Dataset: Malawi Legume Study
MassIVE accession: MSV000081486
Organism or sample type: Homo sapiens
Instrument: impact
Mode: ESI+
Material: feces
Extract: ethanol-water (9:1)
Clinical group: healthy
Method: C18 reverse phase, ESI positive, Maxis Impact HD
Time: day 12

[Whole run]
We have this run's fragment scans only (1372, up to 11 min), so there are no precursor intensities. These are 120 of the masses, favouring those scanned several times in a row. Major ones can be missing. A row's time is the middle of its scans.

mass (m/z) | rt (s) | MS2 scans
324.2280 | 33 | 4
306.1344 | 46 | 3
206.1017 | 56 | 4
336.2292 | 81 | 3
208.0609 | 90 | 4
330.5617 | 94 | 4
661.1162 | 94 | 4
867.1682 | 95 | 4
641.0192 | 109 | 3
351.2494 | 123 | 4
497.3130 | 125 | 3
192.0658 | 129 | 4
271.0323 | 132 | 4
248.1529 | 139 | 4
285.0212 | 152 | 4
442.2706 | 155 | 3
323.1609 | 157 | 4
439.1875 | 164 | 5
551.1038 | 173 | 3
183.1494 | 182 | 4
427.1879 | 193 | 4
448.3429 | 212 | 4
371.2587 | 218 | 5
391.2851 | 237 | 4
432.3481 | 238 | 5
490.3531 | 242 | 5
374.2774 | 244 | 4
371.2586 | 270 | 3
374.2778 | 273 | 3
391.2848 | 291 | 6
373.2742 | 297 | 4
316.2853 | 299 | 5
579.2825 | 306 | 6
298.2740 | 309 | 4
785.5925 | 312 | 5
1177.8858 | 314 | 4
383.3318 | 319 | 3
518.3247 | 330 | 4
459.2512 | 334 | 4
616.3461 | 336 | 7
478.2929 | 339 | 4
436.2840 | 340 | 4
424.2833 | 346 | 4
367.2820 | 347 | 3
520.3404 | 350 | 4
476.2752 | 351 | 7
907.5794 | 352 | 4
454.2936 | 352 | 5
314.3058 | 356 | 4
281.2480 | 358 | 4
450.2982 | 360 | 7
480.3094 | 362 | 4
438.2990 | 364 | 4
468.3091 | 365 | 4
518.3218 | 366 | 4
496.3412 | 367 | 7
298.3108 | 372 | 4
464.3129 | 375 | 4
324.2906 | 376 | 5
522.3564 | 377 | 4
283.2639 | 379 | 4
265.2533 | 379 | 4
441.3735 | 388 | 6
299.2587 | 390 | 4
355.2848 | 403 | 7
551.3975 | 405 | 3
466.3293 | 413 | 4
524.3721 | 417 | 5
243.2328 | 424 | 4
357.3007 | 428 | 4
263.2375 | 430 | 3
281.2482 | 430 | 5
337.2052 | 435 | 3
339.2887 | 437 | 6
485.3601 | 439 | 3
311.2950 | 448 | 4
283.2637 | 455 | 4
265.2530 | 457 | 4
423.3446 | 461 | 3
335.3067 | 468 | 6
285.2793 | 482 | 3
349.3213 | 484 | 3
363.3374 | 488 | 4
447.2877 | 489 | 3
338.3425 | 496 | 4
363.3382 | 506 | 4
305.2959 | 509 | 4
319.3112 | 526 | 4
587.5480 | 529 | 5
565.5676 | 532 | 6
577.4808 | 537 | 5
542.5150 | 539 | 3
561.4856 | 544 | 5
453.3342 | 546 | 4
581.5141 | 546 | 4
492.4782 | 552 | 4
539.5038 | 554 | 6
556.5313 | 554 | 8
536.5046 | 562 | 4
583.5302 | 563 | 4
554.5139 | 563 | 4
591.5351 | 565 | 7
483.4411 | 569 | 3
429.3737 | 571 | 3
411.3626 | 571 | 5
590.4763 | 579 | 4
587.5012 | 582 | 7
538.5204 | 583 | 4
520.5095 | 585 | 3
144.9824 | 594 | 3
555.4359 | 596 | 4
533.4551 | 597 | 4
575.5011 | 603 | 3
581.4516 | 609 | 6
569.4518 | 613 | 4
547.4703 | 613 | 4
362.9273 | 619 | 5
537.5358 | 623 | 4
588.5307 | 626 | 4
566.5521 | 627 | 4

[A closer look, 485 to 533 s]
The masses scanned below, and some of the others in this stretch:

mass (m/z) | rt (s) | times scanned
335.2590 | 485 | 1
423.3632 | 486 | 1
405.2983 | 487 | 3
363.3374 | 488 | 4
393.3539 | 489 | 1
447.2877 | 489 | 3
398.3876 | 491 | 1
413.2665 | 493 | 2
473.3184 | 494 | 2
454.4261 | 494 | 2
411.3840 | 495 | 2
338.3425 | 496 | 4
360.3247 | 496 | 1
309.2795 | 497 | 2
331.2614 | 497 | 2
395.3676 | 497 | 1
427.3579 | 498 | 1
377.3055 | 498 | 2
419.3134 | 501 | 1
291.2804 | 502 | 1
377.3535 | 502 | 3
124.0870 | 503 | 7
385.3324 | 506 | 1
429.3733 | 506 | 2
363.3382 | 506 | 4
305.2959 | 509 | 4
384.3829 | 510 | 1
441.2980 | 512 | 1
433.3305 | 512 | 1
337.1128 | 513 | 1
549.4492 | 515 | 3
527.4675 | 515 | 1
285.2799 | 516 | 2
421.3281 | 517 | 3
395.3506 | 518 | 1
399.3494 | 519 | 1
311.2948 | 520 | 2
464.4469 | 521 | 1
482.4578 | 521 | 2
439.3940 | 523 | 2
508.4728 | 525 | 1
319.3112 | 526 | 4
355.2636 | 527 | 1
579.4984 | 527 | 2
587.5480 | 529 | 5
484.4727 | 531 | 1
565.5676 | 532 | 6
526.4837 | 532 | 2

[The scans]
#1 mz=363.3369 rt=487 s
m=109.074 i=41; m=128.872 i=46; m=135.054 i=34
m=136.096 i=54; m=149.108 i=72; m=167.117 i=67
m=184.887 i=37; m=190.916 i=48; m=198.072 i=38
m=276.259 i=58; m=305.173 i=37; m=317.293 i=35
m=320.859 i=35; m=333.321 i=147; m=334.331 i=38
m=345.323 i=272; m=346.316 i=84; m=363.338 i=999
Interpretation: Losses from the precursor: C2H6O to 317.293. Low-mass fragments fit 136.096 C5H14NO3+. No confident formula. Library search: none.

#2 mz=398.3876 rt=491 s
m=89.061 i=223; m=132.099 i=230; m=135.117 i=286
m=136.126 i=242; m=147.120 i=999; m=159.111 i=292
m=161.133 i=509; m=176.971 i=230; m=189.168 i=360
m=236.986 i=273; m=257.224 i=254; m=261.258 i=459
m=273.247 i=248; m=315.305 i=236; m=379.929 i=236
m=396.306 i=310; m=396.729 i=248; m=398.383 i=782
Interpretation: Ion formula probably C29H49+. The selected precursor is its M+1 isotope peak.

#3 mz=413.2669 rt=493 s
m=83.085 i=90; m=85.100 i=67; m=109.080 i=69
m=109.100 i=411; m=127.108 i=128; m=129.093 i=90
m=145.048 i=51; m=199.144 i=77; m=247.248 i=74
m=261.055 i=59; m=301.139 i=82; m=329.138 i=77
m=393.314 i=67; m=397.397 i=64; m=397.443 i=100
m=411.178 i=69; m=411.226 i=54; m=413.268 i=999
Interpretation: Ion formula probably C24H38NaO4+.

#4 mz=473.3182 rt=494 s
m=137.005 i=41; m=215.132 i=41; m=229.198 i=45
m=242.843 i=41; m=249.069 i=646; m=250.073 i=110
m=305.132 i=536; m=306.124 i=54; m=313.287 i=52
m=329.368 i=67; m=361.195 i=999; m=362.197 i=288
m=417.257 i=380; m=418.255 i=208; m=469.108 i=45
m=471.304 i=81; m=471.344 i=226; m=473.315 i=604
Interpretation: Ion formula probably C29H46O3P+. This scan alone may not settle the call.

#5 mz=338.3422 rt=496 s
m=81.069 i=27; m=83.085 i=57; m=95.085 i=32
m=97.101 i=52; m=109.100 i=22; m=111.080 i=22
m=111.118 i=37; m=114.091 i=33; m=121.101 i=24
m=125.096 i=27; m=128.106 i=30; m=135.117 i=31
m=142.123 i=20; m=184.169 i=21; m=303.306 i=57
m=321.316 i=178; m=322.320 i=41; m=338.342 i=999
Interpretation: Tentatively the lipid FA 22:1 amide (C22H43NO, [M+H]+). Estimated probability 0.50.
Peaks: 338.342 C22H44NO+ (precursor) | 321.316 C22H41O+ | 184.169 C11H22NO+ | 142.123 C8H16NO+ | 135.117 C10H15+ | 125.096 C8H13O+ | 121.101 C9H13+ | 114.091 C6H12NO+ | 111.118 C8H15+ | 111.080 C7H11O+ | 97.101 C7H13+ | 95.085 C7H11+ | 83.085 C6H11+ | 81.069 C6H9+

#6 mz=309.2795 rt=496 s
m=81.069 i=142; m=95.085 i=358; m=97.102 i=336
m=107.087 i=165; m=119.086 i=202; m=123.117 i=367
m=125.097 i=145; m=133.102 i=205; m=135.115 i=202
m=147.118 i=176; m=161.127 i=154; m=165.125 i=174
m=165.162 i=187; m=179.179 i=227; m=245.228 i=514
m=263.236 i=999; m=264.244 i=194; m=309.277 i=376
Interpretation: [M+H]+ of FA 18:2 ethyl ester, C20H36O2.

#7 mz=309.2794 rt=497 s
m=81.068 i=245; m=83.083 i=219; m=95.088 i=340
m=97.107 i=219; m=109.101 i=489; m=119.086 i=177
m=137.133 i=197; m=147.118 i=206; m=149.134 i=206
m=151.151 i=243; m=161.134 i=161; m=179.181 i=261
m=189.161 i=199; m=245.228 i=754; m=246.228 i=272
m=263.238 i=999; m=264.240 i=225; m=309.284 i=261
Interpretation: Composition C20H37O2+; not identified further.

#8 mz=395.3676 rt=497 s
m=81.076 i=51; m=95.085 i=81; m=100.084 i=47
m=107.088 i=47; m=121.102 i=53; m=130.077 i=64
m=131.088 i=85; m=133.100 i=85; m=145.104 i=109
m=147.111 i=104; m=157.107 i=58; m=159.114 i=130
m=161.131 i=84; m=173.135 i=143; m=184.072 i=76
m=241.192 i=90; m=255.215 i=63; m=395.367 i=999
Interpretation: Low-mass fragments fit 95.085 C7H11+. No confident formula. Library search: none.

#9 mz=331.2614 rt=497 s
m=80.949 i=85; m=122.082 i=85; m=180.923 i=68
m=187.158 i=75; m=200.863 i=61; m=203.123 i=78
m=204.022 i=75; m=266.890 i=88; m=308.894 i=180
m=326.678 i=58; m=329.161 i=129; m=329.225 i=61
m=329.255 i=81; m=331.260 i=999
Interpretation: Elutes with scan 6, and together they fit one molecule, C20H36O2, as [M+H]+ there and [M+Na]+ here. That would make the ion C20H36NaO2+.

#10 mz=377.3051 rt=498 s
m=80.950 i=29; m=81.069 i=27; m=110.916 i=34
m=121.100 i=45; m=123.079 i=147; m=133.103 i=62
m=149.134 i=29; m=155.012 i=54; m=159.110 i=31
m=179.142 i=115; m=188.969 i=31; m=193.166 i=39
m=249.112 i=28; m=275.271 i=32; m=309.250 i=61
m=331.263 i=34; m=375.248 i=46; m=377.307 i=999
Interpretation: Losses from the precursor: C2H6O to 331.263. Low-mass fragments fit 121.100 C9H13+, 81.069 C6H9+. No confident formula. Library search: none.

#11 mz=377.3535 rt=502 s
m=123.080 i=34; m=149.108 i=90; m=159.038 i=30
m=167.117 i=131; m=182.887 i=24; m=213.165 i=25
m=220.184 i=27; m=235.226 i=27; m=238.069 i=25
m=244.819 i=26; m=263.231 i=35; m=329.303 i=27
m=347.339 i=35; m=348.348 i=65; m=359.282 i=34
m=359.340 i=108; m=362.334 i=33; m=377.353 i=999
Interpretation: Low-mass fragments fit 149.108 C9H13N2+, 123.080 C8H11O+. No confident formula. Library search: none.

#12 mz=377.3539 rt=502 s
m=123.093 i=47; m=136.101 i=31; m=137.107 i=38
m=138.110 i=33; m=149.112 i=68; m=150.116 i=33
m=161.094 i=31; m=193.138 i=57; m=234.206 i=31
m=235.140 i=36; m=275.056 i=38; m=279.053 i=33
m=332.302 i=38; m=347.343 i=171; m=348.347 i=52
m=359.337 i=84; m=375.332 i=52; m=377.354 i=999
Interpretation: Losses from the precursor: CH2O to 347.343. Low-mass fragments fit 137.107 C8H13N2+. No confident formula. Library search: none.

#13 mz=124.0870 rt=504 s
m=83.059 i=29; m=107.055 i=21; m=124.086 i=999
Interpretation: Composition C6H10N3+; not identified further. This scan alone may not settle the call.

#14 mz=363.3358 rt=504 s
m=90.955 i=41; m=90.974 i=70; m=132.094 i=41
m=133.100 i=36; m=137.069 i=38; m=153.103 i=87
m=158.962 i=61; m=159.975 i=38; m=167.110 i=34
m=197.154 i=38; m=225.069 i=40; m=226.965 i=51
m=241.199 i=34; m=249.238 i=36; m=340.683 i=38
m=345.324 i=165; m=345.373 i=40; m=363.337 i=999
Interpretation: Losses from the precursor: H2O to 345.324. Low-mass fragments fit 153.103 C8H13N2O+. No confident formula. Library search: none.

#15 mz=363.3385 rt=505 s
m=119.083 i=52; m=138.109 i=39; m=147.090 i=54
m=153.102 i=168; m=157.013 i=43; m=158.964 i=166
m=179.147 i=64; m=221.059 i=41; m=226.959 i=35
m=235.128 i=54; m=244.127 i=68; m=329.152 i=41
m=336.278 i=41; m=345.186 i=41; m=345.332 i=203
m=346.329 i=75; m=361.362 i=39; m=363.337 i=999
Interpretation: Low-mass fragments fit 157.013 C6H5O5+, 153.102 C8H13N2O+. No confident formula. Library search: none.

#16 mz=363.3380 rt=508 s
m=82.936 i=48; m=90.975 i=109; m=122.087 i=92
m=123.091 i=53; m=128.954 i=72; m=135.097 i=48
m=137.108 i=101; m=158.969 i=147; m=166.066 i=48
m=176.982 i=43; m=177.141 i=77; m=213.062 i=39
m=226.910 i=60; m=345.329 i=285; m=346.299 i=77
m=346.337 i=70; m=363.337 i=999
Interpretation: Low-mass fragments fit 137.108 C8H13N2+, 123.091 C7H11N2+. No confident formula. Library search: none.

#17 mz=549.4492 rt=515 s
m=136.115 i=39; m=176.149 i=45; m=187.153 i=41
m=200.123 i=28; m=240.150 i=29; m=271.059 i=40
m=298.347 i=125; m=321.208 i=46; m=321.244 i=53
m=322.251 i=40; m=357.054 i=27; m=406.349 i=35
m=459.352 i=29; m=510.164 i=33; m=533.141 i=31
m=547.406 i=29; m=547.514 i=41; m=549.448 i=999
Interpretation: Ion formula probably C32H62NaO5+. This ion alone may not settle the call.

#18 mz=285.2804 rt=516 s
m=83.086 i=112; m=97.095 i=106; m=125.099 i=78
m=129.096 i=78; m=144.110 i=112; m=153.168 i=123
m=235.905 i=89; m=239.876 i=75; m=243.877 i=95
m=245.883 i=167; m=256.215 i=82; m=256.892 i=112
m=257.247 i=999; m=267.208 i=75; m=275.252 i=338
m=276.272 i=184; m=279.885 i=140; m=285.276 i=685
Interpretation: Losses from the precursor: C2H4 to 257.247. Low-mass fragments fit 83.086 C6H11+. No confident formula. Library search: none.

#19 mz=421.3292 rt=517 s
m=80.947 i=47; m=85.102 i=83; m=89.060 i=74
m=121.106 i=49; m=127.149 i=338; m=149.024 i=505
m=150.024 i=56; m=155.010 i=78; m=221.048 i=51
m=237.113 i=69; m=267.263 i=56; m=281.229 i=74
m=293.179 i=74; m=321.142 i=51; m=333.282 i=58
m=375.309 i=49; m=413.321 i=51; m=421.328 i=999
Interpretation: Ion formula probably C24H46NaO4+. This ion alone may not settle the call.

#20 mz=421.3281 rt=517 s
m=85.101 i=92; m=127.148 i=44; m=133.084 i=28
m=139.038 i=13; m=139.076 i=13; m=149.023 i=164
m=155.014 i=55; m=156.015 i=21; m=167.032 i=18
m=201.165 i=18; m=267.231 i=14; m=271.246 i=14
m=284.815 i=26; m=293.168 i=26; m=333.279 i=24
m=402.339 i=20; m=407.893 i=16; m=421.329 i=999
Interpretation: Ion formula probably C24H46NaO4+. This ion alone may not settle the call.

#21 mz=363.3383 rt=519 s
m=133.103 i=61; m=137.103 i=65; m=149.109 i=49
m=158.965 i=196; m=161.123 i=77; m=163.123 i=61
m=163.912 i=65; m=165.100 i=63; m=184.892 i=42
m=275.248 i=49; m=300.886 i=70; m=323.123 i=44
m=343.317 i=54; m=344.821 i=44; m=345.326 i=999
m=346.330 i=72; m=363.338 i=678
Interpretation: Losses from the precursor: H2O to 345.326. Formula candidates: C23H43N2O+, score 0.78. Top candidate: [M+H]+ of C23H42N2O. If C23H43N2O+: assigned ions: 345.326 C23H41N2+, 275.248 C18H31N2+, 163.123 C10H15N2+. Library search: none.

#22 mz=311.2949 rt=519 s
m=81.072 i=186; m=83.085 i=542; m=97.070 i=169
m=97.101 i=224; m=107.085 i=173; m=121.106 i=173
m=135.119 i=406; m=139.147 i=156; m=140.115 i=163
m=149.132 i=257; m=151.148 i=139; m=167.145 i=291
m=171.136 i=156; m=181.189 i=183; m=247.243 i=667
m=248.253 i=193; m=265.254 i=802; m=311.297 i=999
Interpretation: Low-mass fragments fit 151.148 C11H19+, 139.147 C10H19+, 107.085 C8H11+, 97.101 C7H13+, 83.085 C6H11+. No confident formula. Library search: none.

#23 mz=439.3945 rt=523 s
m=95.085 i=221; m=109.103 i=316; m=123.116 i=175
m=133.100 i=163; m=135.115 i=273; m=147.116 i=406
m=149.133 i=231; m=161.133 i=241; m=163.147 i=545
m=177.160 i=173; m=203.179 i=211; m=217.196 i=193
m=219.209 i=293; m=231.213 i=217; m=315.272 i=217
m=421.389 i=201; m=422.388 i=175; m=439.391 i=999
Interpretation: Ion formula probably C31H51O+.

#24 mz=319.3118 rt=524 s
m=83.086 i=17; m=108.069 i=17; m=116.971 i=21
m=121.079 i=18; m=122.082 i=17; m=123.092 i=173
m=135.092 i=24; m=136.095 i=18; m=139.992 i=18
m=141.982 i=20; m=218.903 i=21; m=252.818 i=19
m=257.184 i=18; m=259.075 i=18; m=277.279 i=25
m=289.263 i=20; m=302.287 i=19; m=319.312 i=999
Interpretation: C21H39N2+; most likely C21H38N2 as [M+H]+. No structure assigned. Estimated probability 0.81.
Peaks: 319.312 C21H39N2+ (precursor) | 289.263 C19H33N2+ | 135.092 C8H11N2+ | 123.092 C7H11N2+ | 83.086 C6H11+

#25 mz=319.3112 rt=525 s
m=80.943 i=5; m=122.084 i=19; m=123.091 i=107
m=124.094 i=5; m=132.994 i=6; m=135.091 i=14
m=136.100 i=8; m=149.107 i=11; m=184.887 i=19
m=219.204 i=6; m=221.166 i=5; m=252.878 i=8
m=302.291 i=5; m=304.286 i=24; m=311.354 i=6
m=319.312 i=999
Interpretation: Likely N,N-dimethyl-1-tetradecylpyridin-1-ium-4-amine, CCCCCCCCCCCCCC[n+]1ccc(N(C)C)cc1 or a close isomer (C21H39N2, [M]+). Estimated probability 0.71.
Peaks: 319.312 C21H39N2+ (precursor) | 304.286 C20H36N2+• | 149.107 C9H13N2+ | 135.091 C8H11N2+ | 123.091 C7H11N2+ | 122.084 C7H10N2+•

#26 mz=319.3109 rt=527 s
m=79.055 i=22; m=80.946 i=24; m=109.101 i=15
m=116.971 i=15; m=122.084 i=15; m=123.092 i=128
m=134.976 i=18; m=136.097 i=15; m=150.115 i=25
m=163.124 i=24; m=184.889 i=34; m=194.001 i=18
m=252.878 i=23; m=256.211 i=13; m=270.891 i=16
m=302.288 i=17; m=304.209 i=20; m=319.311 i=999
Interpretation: Ion formula probably C21H39N2+. This scan alone may not settle the call.

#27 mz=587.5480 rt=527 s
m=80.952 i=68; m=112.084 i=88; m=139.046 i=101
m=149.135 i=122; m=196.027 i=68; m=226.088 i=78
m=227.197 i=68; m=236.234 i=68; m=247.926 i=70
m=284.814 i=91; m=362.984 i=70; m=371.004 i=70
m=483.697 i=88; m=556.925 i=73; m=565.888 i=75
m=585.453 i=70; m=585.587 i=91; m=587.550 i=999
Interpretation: Ion formula probably C36H72N2NaO2+. This ion alone may not settle the call.

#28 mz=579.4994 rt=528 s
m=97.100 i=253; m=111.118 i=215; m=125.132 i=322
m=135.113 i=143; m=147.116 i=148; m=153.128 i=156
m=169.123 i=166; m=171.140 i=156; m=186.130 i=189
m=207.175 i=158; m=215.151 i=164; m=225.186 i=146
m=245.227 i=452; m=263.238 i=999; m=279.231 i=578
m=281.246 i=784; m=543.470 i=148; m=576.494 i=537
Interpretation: Composition C36H67O5+; not identified further.

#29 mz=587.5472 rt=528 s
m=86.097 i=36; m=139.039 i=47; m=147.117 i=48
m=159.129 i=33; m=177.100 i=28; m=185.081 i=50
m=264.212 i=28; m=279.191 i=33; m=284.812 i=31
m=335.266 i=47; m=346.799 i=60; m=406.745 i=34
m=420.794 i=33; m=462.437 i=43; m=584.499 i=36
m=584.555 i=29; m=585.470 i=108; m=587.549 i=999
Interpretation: Ion formula probably C36H72N2NaO2+. This ion alone may not settle the call.

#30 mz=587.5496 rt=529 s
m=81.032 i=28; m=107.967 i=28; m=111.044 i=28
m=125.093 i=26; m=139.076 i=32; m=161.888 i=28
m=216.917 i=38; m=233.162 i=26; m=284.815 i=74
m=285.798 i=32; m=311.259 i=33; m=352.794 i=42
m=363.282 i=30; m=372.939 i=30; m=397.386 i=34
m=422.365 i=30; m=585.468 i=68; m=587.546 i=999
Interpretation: Ion formula probably C36H72N2NaO2+. This ion alone may not settle the call.

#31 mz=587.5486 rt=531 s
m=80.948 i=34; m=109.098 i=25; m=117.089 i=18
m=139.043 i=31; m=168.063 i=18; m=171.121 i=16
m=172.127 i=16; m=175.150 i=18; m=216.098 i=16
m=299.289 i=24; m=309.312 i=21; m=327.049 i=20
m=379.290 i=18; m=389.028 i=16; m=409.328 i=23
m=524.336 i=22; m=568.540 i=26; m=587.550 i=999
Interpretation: Ion formula probably C36H72N2NaO2+. This ion alone may not settle the call.

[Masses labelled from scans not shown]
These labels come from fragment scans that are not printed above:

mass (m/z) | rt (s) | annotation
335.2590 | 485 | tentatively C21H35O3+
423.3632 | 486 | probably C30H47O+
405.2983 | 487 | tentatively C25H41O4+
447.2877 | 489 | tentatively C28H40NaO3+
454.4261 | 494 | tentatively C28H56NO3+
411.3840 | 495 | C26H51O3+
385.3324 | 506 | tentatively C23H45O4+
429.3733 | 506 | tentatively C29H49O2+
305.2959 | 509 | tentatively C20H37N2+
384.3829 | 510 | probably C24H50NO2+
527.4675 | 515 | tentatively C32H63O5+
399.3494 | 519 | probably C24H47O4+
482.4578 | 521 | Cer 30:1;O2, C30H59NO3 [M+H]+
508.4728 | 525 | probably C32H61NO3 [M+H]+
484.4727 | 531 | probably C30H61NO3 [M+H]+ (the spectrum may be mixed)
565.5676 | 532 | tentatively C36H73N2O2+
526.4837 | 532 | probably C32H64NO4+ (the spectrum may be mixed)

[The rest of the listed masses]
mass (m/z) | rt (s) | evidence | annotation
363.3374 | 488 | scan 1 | no label
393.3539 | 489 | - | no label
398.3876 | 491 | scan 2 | perhaps an isotope peak of C29H49+
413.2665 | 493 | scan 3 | tentatively C24H38NaO4+
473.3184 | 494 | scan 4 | tentatively C29H46O3P+
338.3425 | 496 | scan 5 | tentatively FA 22:1 amide, C22H43NO [M+H]+, usually a lab contaminant
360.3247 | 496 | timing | probably [M+Na]+ of the molecule that gives 338.3425 (tentatively FA 22:1 amide), usually a lab contaminant
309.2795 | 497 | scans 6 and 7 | likely FA 18:2 ethyl ester, C20H36O2 [M+H]+
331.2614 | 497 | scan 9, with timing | probably [M+Na]+ of the molecule that gives 309.2795 (likely FA 18:2 ethyl ester)
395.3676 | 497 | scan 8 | no label
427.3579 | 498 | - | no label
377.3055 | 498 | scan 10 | no label
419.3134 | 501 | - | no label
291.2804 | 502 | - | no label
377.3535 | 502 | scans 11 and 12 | no label
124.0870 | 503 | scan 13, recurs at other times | probably C6H10N3+ (perhaps background, or a peak's tail)
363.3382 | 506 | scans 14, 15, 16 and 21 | no label
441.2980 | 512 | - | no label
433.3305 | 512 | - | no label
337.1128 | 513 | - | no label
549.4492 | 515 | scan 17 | tentatively C32H62NaO5+
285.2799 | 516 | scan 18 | no label
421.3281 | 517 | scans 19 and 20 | tentatively C24H46NaO4+
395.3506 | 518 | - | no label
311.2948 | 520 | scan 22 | no label
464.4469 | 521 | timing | probably [M+H-H2O]+ of the molecule that gives 482.4578 (Cer 30:1;O2)
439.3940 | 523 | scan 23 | tentatively C31H51O+
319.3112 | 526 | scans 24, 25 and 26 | likely N,N-dimethyl-1-tetradecylpyridin-1-ium-4-amine or an isomer, C21H39N2 [M]+, usually a lab contaminant
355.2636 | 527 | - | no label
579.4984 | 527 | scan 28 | probably C36H67O5+
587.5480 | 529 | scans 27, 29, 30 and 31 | tentatively C36H72N2NaO2+

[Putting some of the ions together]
- At 496 s, 2 masses probably come from one molecule, tentatively FA 22:1 amide (C22H43NO), usually a lab contaminant: 338.3425 [M+H]+ and 360.3247 [M+Na]+.
- At 497 s, 2 masses probably come from one molecule, likely FA 18:2 ethyl ester (C20H36O2): 309.2795 [M+H]+ and 331.2614 [M+Na]+.
- At 521 s, 2 masses probably come from one molecule, Cer 30:1;O2 (C30H59NO3): 482.4578 [M+H]+ and 464.4469 [M+H-H2O]+.